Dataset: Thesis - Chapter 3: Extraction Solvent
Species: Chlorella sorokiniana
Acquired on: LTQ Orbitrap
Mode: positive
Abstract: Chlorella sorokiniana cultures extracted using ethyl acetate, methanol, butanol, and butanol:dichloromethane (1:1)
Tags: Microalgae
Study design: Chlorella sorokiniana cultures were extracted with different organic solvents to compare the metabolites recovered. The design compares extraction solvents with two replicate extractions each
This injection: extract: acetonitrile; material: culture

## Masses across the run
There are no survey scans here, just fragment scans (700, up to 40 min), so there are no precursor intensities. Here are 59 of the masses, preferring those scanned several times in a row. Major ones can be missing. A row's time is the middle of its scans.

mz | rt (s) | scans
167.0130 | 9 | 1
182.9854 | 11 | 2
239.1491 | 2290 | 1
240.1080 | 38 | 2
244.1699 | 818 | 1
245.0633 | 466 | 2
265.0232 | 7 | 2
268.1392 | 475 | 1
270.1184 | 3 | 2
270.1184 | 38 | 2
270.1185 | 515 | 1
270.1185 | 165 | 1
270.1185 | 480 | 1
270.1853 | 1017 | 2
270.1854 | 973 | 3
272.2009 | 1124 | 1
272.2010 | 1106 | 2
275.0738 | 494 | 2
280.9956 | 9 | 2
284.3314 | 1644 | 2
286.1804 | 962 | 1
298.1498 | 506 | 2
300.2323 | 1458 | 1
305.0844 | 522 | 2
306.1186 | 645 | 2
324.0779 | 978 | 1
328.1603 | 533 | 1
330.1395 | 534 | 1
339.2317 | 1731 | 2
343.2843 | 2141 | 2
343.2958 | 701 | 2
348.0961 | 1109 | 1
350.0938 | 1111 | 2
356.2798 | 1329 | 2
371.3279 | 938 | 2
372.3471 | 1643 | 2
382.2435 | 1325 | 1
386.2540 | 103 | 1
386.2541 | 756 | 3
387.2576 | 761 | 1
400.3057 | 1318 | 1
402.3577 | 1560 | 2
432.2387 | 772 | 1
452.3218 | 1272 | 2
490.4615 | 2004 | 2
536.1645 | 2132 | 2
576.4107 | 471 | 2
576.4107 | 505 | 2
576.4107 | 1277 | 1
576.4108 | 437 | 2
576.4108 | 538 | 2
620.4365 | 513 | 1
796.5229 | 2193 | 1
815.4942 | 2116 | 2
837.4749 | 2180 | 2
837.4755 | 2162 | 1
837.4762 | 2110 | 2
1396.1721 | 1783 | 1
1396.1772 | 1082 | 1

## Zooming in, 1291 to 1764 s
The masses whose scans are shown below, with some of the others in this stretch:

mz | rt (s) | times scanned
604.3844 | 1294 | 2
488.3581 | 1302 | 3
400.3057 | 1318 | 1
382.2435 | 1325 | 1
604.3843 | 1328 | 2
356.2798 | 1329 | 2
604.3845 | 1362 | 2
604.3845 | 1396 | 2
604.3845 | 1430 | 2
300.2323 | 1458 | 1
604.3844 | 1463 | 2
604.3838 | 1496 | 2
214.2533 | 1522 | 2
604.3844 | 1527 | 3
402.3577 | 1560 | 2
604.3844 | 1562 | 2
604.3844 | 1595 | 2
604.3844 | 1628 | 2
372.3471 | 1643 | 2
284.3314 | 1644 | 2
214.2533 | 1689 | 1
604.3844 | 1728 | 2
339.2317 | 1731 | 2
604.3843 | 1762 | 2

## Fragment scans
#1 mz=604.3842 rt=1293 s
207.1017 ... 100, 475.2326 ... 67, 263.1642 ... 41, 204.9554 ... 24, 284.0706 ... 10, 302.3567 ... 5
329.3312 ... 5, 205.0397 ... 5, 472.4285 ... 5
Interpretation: [M+NH4]+ of C34H50O8; a weak lead is Cc1cc(CCC(=O)OCCOCCOCCOC(=O)CCc2cc(C)c(O)c(C(C)(C)C)c2)cc(C(C)(C)C)c1O or something close to it. The call may need more than this one scan.
Chance of each structure for C34H50O8 [M+NH4]+:
- Cc1cc(CCC(=O)OCCOCCOCCOC(=O)CCc2cc(C)c(O)c(C(C)(C)C)c2)cc(C(C)(C)C)c1O, p=0.44
- something else, p=0.56
Fragment ions:
- 207.1017: C12H15O3+
- 263.1642: C16H23O3+
- 475.2326: C26H35O8+

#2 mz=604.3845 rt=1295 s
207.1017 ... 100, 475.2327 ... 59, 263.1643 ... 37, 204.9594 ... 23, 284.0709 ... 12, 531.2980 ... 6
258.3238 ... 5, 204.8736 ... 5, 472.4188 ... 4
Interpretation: Formula candidates: C34H54NO8+, score 0.29.

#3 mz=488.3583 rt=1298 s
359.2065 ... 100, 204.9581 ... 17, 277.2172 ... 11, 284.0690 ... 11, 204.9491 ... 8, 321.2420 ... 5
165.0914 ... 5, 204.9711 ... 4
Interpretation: [M+NH4]+ of C26H46O7; a weak lead is CC(C)(C)CC(C)(C)c1ccc(OCCOCCOCCOCCOCCOCCO)cc1 or something close to it.
Chance of each structure for C26H46O7 [M+NH4]+:
- CC(C)(C)CC(C)(C)c1ccc(OCCOCCOCCOCCOCCOCCO)cc1, p=0.35
- something else, p=0.65
Fragment ions:
- 165.0914: C10H13O2+
- 359.2065: C18H31O7+

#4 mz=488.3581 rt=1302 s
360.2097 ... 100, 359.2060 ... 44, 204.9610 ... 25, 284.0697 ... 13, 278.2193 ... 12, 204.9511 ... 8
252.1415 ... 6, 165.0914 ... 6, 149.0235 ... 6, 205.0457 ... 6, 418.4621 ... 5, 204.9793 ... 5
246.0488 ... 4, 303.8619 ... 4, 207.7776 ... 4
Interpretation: Composition C26H50NO7+; not identified further. This scan alone may not settle the call. Some main peaks are unassigned, so the spectrum may be mixed.

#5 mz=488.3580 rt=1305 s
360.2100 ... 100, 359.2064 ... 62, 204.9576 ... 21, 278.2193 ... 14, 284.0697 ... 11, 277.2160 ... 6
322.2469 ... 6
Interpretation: Composition C26H50NO7+; not identified further. This scan alone may not settle the call. Some main peaks are unassigned, so the spectrum may be mixed.

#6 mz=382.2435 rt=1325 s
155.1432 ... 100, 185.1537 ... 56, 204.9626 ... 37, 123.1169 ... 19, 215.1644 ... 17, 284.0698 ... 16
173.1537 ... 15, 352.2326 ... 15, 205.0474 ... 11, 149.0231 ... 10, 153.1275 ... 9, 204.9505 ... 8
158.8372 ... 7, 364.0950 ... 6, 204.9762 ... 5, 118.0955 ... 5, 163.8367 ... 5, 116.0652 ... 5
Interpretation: Precursor loses CH2O to 352.2326. By mass alone: 173.1537 C10H21O2+, 155.1432 C10H19O+, 153.1275 C10H17O+, 123.1169 C9H15+.

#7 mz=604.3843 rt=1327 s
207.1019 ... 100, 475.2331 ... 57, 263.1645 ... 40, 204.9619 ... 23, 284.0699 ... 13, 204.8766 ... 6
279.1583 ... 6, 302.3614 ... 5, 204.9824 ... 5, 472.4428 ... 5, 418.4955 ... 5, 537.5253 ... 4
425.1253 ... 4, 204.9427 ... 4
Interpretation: [M+NH4]+ of C34H50O8; a weak lead is Cc1cc(CCC(=O)OCCOCCOCCOC(=O)CCc2cc(C)c(O)c(C(C)(C)C)c2)cc(C(C)(C)C)c1O or something close to it. The call may need more than this one scan.
Chance of each structure for C34H50O8 [M+NH4]+:
- Cc1cc(CCC(=O)OCCOCCOCCOC(=O)CCc2cc(C)c(O)c(C(C)(C)C)c2)cc(C(C)(C)C)c1O, p=0.37
- something else, p=0.63
Fragment ions:
- 207.1019: C12H15O3+
- 263.1645: C16H23O3+
- 279.1583: C16H23O4+
- 475.2331: C26H35O8+

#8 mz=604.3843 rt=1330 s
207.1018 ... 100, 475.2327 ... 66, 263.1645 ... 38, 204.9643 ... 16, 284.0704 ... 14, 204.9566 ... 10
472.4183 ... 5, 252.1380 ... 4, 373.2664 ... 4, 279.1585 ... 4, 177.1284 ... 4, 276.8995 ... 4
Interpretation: [M+NH4]+ of C34H50O8, probably Cc1cc(CCC(=O)OCCOCCOCCOC(=O)CCc2cc(C)c(O)c(C(C)(C)C)c2)cc(C(C)(C)C)c1O. Class: Benzene and substituted derivatives.
Chance of each structure for C34H50O8 [M+NH4]+:
- Cc1cc(CCC(=O)OCCOCCOCCOC(=O)CCc2cc(C)c(O)c(C(C)(C)C)c2)cc(C(C)(C)C)c1O, p=0.79
- something else, p=0.21
Fragment ions:
- 207.1018: C12H15O3+
- 252.1380: C17H18NO+
- 263.1645: C16H23O3+
- 279.1585: C16H23O4+
- 475.2327: C26H35O8+

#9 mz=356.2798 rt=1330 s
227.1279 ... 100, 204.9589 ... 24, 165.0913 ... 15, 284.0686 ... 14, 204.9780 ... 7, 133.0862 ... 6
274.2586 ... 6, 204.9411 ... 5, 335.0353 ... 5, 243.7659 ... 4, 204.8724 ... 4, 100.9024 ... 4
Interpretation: By mass alone: 133.0862 C6H13O3+. Formula candidates: C20H38NO4+, score 0.26.

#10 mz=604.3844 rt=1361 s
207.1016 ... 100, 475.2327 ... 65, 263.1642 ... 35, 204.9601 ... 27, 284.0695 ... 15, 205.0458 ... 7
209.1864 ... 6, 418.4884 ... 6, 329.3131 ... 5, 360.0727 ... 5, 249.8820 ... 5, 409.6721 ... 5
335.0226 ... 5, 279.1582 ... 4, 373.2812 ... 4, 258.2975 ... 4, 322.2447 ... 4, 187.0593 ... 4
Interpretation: [M+NH4]+ of C34H50O8, probably Cc1cc(CCC(=O)OCCOCCOCCOC(=O)CCc2cc(C)c(O)c(C(C)(C)C)c2)cc(C(C)(C)C)c1O. Class: Benzene and substituted derivatives.
Chance of each structure for C34H50O8 [M+NH4]+:
- Cc1cc(CCC(=O)OCCOCCOCCOC(=O)CCc2cc(C)c(O)c(C(C)(C)C)c2)cc(C(C)(C)C)c1O, p=0.77
- something else, p=0.23
Fragment ions:
- 187.0593: C8H11O5+
- 207.1016: C12H15O3+
- 263.1642: C16H23O3+
- 279.1582: C16H23O4+
- 475.2327: C26H35O8+

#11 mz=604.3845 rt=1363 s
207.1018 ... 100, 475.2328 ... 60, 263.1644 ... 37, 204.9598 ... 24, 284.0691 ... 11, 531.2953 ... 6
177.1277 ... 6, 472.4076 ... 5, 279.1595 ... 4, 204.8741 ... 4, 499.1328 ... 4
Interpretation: [M+NH4]+ of C34H50O8, probably Cc1cc(CCC(=O)OCCOCCOCCOC(=O)CCc2cc(C)c(O)c(C(C)(C)C)c2)cc(C(C)(C)C)c1O. Class: Benzene and substituted derivatives.
Chance of each structure for C34H50O8 [M+NH4]+:
- Cc1cc(CCC(=O)OCCOCCOCCOC(=O)CCc2cc(C)c(O)c(C(C)(C)C)c2)cc(C(C)(C)C)c1O, p=0.79
- something else, p=0.21
Fragment ions:
- 177.1277: C12H17O+
- 207.1018: C12H15O3+
- 263.1644: C16H23O3+
- 279.1595: C16H23O4+
- 475.2328: C26H35O8+
- 531.2953: C30H43O8+ loss of C4H11N

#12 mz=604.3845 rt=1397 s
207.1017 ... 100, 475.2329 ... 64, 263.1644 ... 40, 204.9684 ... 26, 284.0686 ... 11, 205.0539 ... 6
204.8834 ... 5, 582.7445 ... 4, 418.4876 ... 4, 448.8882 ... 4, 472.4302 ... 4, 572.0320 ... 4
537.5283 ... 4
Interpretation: Formula candidates: C34H54NO8+, score 0.45.

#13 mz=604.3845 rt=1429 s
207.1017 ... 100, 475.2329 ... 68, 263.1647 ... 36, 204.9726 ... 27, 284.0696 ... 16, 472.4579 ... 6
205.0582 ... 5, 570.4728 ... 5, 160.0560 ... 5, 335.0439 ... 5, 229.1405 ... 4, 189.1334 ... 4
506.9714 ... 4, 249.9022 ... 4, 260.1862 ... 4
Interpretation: [M+NH4]+ of C34H50O8, probably Cc1cc(CCC(=O)OCCOCCOCCOC(=O)CCc2cc(C)c(O)c(C(C)(C)C)c2)cc(C(C)(C)C)c1O. Class: Benzene and substituted derivatives.
Chance of each structure for C34H50O8 [M+NH4]+:
- Cc1cc(CCC(=O)OCCOCCOCCOC(=O)CCc2cc(C)c(O)c(C(C)(C)C)c2)cc(C(C)(C)C)c1O, p=0.78
- something else, p=0.22
Fragment ions:
- 207.1017: C12H15O3+
- 260.1862: C13H26NO4+
- 263.1647: C16H23O3+
- 475.2329: C26H35O8+

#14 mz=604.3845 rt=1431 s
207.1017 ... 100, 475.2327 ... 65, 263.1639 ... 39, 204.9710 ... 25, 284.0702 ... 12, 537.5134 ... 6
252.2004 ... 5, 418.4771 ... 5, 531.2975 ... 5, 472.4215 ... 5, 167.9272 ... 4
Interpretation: [M+NH4]+ of C34H50O8, probably Cc1cc(CCC(=O)OCCOCCOCCOC(=O)CCc2cc(C)c(O)c(C(C)(C)C)c2)cc(C(C)(C)C)c1O. Class: Benzene and substituted derivatives.
Chance of each structure for C34H50O8 [M+NH4]+:
- Cc1cc(CCC(=O)OCCOCCOCCOC(=O)CCc2cc(C)c(O)c(C(C)(C)C)c2)cc(C(C)(C)C)c1O, p=0.78
- something else, p=0.22
Fragment ions:
- 207.1017: C12H15O3+
- 263.1639: C16H23O3+
- 475.2327: C26H35O8+

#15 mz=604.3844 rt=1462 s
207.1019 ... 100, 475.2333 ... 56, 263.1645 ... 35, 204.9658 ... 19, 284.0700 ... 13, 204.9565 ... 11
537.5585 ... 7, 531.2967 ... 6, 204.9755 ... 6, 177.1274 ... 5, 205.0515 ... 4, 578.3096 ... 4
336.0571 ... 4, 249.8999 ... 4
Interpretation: [M+NH4]+ of C34H50O8, probably Cc1cc(CCC(=O)OCCOCCOCCOC(=O)CCc2cc(C)c(O)c(C(C)(C)C)c2)cc(C(C)(C)C)c1O. Class: Benzene and substituted derivatives.
Chance of each structure for C34H50O8 [M+NH4]+:
- Cc1cc(CCC(=O)OCCOCCOCCOC(=O)CCc2cc(C)c(O)c(C(C)(C)C)c2)cc(C(C)(C)C)c1O, p=0.79
- something else, p=0.21
Fragment ions:
- 177.1274: C12H17O+
- 207.1019: C12H15O3+
- 263.1645: C16H23O3+
- 475.2333: C26H35O8+
- 531.2967: C30H43O8+ loss of C4H11N

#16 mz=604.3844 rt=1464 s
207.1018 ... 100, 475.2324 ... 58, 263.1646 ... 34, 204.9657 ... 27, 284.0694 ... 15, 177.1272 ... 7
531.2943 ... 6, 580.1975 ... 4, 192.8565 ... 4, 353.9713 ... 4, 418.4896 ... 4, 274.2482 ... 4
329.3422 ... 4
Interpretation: [M+NH4]+ of C34H50O8, probably Cc1cc(CCC(=O)OCCOCCOCCOC(=O)CCc2cc(C)c(O)c(C(C)(C)C)c2)cc(C(C)(C)C)c1O. Class: Benzene and substituted derivatives.
Chance of each structure for C34H50O8 [M+NH4]+:
- Cc1cc(CCC(=O)OCCOCCOCCOC(=O)CCc2cc(C)c(O)c(C(C)(C)C)c2)cc(C(C)(C)C)c1O, p=0.78
- something else, p=0.22
Fragment ions:
- 177.1272: C12H17O+
- 207.1018: C12H15O3+
- 263.1646: C16H23O3+
- 329.3422: C21H45O2+
- 475.2324: C26H35O8+
- 531.2943: C30H43O8+ loss of C4H11N

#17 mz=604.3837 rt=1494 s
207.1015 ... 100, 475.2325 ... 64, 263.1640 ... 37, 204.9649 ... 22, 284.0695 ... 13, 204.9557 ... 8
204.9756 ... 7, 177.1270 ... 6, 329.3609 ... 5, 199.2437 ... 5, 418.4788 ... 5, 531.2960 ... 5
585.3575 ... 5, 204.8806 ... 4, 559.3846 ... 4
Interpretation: [M+NH4]+ of C34H50O8, probably Cc1cc(CCC(=O)OCCOCCOCCOC(=O)CCc2cc(C)c(O)c(C(C)(C)C)c2)cc(C(C)(C)C)c1O. Class: Benzene and substituted derivatives.
Chance of each structure for C34H50O8 [M+NH4]+:
- Cc1cc(CCC(=O)OCCOCCOCCOC(=O)CCc2cc(C)c(O)c(C(C)(C)C)c2)cc(C(C)(C)C)c1O, p=0.78
- something else, p=0.22
Fragment ions:
- 177.1270: C12H17O+
- 207.1015: C12H15O3+
- 263.1640: C16H23O3+
- 475.2325: C26H35O8+
- 531.2960: C30H43O8+ loss of C4H11N

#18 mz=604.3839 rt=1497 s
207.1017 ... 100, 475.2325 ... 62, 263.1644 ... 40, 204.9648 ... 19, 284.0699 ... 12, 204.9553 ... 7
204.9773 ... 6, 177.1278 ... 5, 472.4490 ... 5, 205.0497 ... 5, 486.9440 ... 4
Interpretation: [M+NH4]+ of C34H50O8, probably Cc1cc(CCC(=O)OCCOCCOCCOC(=O)CCc2cc(C)c(O)c(C(C)(C)C)c2)cc(C(C)(C)C)c1O. Class: Benzene and substituted derivatives.
Chance of each structure for C34H50O8 [M+NH4]+:
- Cc1cc(CCC(=O)OCCOCCOCCOC(=O)CCc2cc(C)c(O)c(C(C)(C)C)c2)cc(C(C)(C)C)c1O, p=0.79
- something else, p=0.21
Fragment ions:
- 177.1278: C12H17O+
- 205.0497: C11H9O4+
- 207.1017: C12H15O3+
- 263.1644: C16H23O3+
- 475.2325: C26H35O8+

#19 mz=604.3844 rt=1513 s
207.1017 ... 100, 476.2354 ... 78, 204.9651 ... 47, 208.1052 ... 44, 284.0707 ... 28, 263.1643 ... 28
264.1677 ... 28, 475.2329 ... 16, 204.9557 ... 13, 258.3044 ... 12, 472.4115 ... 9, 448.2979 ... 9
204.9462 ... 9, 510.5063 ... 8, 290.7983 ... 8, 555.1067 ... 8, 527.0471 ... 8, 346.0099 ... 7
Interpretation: Composition C34H54NO8+; not identified further. Some main peaks are unassigned, so the spectrum may be mixed.

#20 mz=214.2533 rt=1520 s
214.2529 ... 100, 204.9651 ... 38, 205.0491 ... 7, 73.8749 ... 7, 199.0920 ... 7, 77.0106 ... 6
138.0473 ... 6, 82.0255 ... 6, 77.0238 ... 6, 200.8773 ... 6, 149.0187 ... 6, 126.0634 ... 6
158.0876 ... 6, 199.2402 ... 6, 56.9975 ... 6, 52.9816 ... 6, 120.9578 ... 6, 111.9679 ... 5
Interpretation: No confident match or formula.

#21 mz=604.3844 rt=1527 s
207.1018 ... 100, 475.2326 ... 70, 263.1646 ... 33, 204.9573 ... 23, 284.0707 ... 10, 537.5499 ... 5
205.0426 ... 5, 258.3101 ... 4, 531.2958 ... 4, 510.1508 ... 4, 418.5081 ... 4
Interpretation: [M+NH4]+ of C34H50O8, probably Cc1cc(CCC(=O)OCCOCCOCCOC(=O)CCc2cc(C)c(O)c(C(C)(C)C)c2)cc(C(C)(C)C)c1O. Class: Benzene and substituted derivatives.
Chance of each structure for C34H50O8 [M+NH4]+:
- Cc1cc(CCC(=O)OCCOCCOCCOC(=O)CCc2cc(C)c(O)c(C(C)(C)C)c2)cc(C(C)(C)C)c1O, p=0.79
- something else, p=0.21
Fragment ions:
- 207.1018: C12H15O3+
- 263.1646: C16H23O3+
- 475.2326: C26H35O8+
- 531.2958: C30H43O8+ loss of C4H11N

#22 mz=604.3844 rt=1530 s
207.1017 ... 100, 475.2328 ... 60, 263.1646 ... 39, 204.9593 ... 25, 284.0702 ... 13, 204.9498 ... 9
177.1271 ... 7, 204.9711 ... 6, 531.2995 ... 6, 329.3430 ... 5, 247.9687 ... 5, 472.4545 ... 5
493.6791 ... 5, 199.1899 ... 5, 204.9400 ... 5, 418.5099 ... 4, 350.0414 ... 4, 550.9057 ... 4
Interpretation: [M+NH4]+ of C34H50O8; a weak lead is Cc1cc(CCC(=O)OCCOCCOCCOC(=O)CCc2cc(C)c(O)c(C(C)(C)C)c2)cc(C(C)(C)C)c1O or something close to it. The call may need more than this one scan.
Chance of each structure for C34H50O8 [M+NH4]+:
- Cc1cc(CCC(=O)OCCOCCOCCOC(=O)CCc2cc(C)c(O)c(C(C)(C)C)c2)cc(C(C)(C)C)c1O, p=0.37
- something else, p=0.63
Fragment ions:
- 177.1271: C12H17O+
- 207.1017: C12H15O3+
- 263.1646: C16H23O3+
- 475.2328: C26H35O8+

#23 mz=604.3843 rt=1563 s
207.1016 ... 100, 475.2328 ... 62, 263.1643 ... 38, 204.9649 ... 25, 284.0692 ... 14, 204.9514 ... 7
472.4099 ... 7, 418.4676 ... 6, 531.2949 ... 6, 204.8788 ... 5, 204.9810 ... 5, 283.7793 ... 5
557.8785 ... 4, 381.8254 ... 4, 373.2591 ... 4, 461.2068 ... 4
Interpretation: [M+NH4]+ of C34H50O8, probably Cc1cc(CCC(=O)OCCOCCOCCOC(=O)CCc2cc(C)c(O)c(C(C)(C)C)c2)cc(C(C)(C)C)c1O. Class: Benzene and substituted derivatives.
Chance of each structure for C34H50O8 [M+NH4]+:
- Cc1cc(CCC(=O)OCCOCCOCCOC(=O)CCc2cc(C)c(O)c(C(C)(C)C)c2)cc(C(C)(C)C)c1O, p=0.78
- something else, p=0.22
Fragment ions:
- 207.1016: C12H15O3+
- 263.1643: C16H23O3+
- 373.2591: C20H37O6+
- 475.2328: C26H35O8+
- 531.2949: C30H43O8+ loss of C4H11N

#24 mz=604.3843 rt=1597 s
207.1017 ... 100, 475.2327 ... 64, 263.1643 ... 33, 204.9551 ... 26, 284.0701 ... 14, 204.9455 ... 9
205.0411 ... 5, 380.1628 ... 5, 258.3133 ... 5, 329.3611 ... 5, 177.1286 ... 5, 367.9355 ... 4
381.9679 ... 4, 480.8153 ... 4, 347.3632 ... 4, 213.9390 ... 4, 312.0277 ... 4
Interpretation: [M+NH4]+ of C34H50O8; a weak lead is Cc1cc(CCC(=O)OCCOCCOCCOC(=O)CCc2cc(C)c(O)c(C(C)(C)C)c2)cc(C(C)(C)C)c1O or something close to it. The call may need more than this one scan.
Chance of each structure for C34H50O8 [M+NH4]+:
- Cc1cc(CCC(=O)OCCOCCOCCOC(=O)CCc2cc(C)c(O)c(C(C)(C)C)c2)cc(C(C)(C)C)c1O, p=0.37
- something else, p=0.63
Fragment ions:
- 207.1017: C12H15O3+
- 263.1643: C16H23O3+
- 475.2327: C26H35O8+

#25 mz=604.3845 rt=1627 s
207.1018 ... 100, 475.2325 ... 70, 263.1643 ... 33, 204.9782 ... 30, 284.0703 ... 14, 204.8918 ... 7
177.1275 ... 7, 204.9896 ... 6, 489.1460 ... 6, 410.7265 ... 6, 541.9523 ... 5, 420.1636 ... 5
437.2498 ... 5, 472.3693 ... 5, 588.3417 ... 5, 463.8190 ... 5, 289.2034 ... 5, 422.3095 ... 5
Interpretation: [M+NH4]+ of C34H50O8, probably Cc1cc(CCC(=O)OCCOCCOCCOC(=O)CCc2cc(C)c(O)c(C(C)(C)C)c2)cc(C(C)(C)C)c1O. Class: Benzene and substituted derivatives.
Chance of each structure for C34H50O8 [M+NH4]+:
- Cc1cc(CCC(=O)OCCOCCOCCOC(=O)CCc2cc(C)c(O)c(C(C)(C)C)c2)cc(C(C)(C)C)c1O, p=0.77
- something else, p=0.23
Fragment ions:
- 177.1275: C12H17O+
- 207.1018: C12H15O3+
- 263.1643: C16H23O3+
- 475.2325: C26H35O8+

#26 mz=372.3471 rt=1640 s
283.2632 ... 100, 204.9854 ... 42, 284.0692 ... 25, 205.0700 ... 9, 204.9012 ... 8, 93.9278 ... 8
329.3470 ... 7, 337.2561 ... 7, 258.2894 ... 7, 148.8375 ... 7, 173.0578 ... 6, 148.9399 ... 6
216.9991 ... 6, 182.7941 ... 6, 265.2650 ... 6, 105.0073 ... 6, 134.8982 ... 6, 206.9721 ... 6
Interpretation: Ion formula probably C22H46NO3+.
Fragment ions:
- 283.2632: C18H35O2+ loss of C4H11NO

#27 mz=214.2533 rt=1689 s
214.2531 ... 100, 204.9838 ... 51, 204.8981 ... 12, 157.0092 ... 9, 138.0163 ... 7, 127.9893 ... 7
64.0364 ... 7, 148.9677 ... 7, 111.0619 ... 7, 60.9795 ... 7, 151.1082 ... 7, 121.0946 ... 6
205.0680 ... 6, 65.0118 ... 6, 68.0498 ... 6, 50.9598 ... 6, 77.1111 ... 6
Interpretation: No confident match or formula.

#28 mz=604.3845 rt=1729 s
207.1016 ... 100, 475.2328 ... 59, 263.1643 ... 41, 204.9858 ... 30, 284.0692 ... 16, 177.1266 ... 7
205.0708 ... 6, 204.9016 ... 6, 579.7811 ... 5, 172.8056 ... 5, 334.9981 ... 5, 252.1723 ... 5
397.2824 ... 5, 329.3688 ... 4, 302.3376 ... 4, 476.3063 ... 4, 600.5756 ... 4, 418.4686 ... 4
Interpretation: Composition C34H54NO8+; not identified further. Class: Benzene and substituted derivatives.
Fragment ions:
- 177.1266: C12H17O+
- 204.9858: C5H3NO8+•
- 205.0708: C8H13O6+
- 207.1016: C12H15O3+
- 263.1643: C16H23O3+
- 475.2328: C26H35O8+

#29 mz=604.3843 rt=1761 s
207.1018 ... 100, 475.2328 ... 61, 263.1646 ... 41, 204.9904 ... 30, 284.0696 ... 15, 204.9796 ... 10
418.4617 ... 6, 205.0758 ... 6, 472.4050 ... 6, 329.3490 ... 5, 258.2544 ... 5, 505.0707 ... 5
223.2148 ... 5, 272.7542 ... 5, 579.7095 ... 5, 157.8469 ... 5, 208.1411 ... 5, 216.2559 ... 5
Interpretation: [M+NH4]+ of C34H50O8; a weak lead is Cc1cc(CCC(=O)OCCOCCOCCOC(=O)CCc2cc(C)c(O)c(C(C)(C)C)c2)cc(C(C)(C)C)c1O or something close to it. The call may need more than this one scan.
Chance of each structure for C34H50O8 [M+NH4]+:
- Cc1cc(CCC(=O)OCCOCCOCCOC(=O)CCc2cc(C)c(O)c(C(C)(C)C)c2)cc(C(C)(C)C)c1O, p=0.37
- something else, p=0.63
Fragment ions:
- 207.1018: C12H15O3+
- 263.1646: C16H23O3+
- 475.2328: C26H35O8+

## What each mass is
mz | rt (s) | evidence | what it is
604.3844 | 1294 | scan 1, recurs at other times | tentatively Cc1cc(CCC(=O)OCCOCCOCCOC(=O)CCc2cc(C)c(O)c(C(C)(C)C)c2)cc(C(C)(C)C)c1O or an isomer, C34H50O8 [M+NH4]+, usually a lab contaminant (perhaps background, or a peak's tail)
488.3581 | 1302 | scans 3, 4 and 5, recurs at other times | tentatively CC(C)(C)CC(C)(C)c1ccc(OCCOCCOCCOCCOCCOCCO)cc1 or an isomer, C26H46O7 [M+NH4]+, usually a lab contaminant (perhaps background, or a peak's tail)
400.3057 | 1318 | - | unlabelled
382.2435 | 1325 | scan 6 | unlabelled
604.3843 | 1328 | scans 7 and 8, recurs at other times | likely Cc1cc(CCC(=O)OCCOCCOCCOC(=O)CCc2cc(C)c(O)c(C(C)(C)C)c2)cc(C(C)(C)C)c1O, C34H50O8 [M+NH4]+, usually a lab contaminant (perhaps background, or a peak's tail)
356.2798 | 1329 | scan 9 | unlabelled
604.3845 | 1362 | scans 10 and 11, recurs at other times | likely Cc1cc(CCC(=O)OCCOCCOCCOC(=O)CCc2cc(C)c(O)c(C(C)(C)C)c2)cc(C(C)(C)C)c1O, C34H50O8 [M+NH4]+, usually a lab contaminant (perhaps background, or a peak's tail)
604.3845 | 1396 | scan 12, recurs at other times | unlabelled (perhaps background, or a peak's tail)
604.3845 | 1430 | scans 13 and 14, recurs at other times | likely Cc1cc(CCC(=O)OCCOCCOCCOC(=O)CCc2cc(C)c(O)c(C(C)(C)C)c2)cc(C(C)(C)C)c1O, C34H50O8 [M+NH4]+, usually a lab contaminant (perhaps background, or a peak's tail)
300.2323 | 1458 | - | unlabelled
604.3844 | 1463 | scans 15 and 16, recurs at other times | likely Cc1cc(CCC(=O)OCCOCCOCCOC(=O)CCc2cc(C)c(O)c(C(C)(C)C)c2)cc(C(C)(C)C)c1O, C34H50O8 [M+NH4]+, usually a lab contaminant (perhaps background, or a peak's tail)
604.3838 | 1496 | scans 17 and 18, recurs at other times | likely Cc1cc(CCC(=O)OCCOCCOCCOC(=O)CCc2cc(C)c(O)c(C(C)(C)C)c2)cc(C(C)(C)C)c1O, C34H50O8 [M+NH4]+, usually a lab contaminant (perhaps background, or a peak's tail)
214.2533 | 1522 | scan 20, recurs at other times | unlabelled (perhaps background, or a peak's tail)
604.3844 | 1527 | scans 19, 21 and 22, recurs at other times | likely Cc1cc(CCC(=O)OCCOCCOCCOC(=O)CCc2cc(C)c(O)c(C(C)(C)C)c2)cc(C(C)(C)C)c1O, C34H50O8 [M+NH4]+, usually a lab contaminant (perhaps background, or a peak's tail)
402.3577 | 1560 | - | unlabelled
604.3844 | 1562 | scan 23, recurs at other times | likely Cc1cc(CCC(=O)OCCOCCOCCOC(=O)CCc2cc(C)c(O)c(C(C)(C)C)c2)cc(C(C)(C)C)c1O, C34H50O8 [M+NH4]+, usually a lab contaminant (perhaps background, or a peak's tail)
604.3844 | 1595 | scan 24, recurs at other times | tentatively Cc1cc(CCC(=O)OCCOCCOCCOC(=O)CCc2cc(C)c(O)c(C(C)(C)C)c2)cc(C(C)(C)C)c1O or an isomer, C34H50O8 [M+NH4]+, usually a lab contaminant (perhaps background, or a peak's tail)
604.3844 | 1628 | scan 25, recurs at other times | likely Cc1cc(CCC(=O)OCCOCCOCCOC(=O)CCc2cc(C)c(O)c(C(C)(C)C)c2)cc(C(C)(C)C)c1O, C34H50O8 [M+NH4]+, usually a lab contaminant (perhaps background, or a peak's tail)
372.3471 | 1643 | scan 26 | tentatively C22H46NO3+
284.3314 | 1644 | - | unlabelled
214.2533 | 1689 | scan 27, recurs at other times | unlabelled (perhaps background, or a peak's tail)
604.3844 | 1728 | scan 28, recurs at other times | C34H54NO8+ (perhaps background, or a peak's tail)
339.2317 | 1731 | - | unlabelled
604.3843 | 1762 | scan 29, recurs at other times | tentatively Cc1cc(CCC(=O)OCCOCCOCCOC(=O)CCc2cc(C)c(O)c(C(C)(C)C)c2)cc(C(C)(C)C)c1O or an isomer, C34H50O8 [M+NH4]+, usually a lab contaminant (perhaps background, or a peak's tail)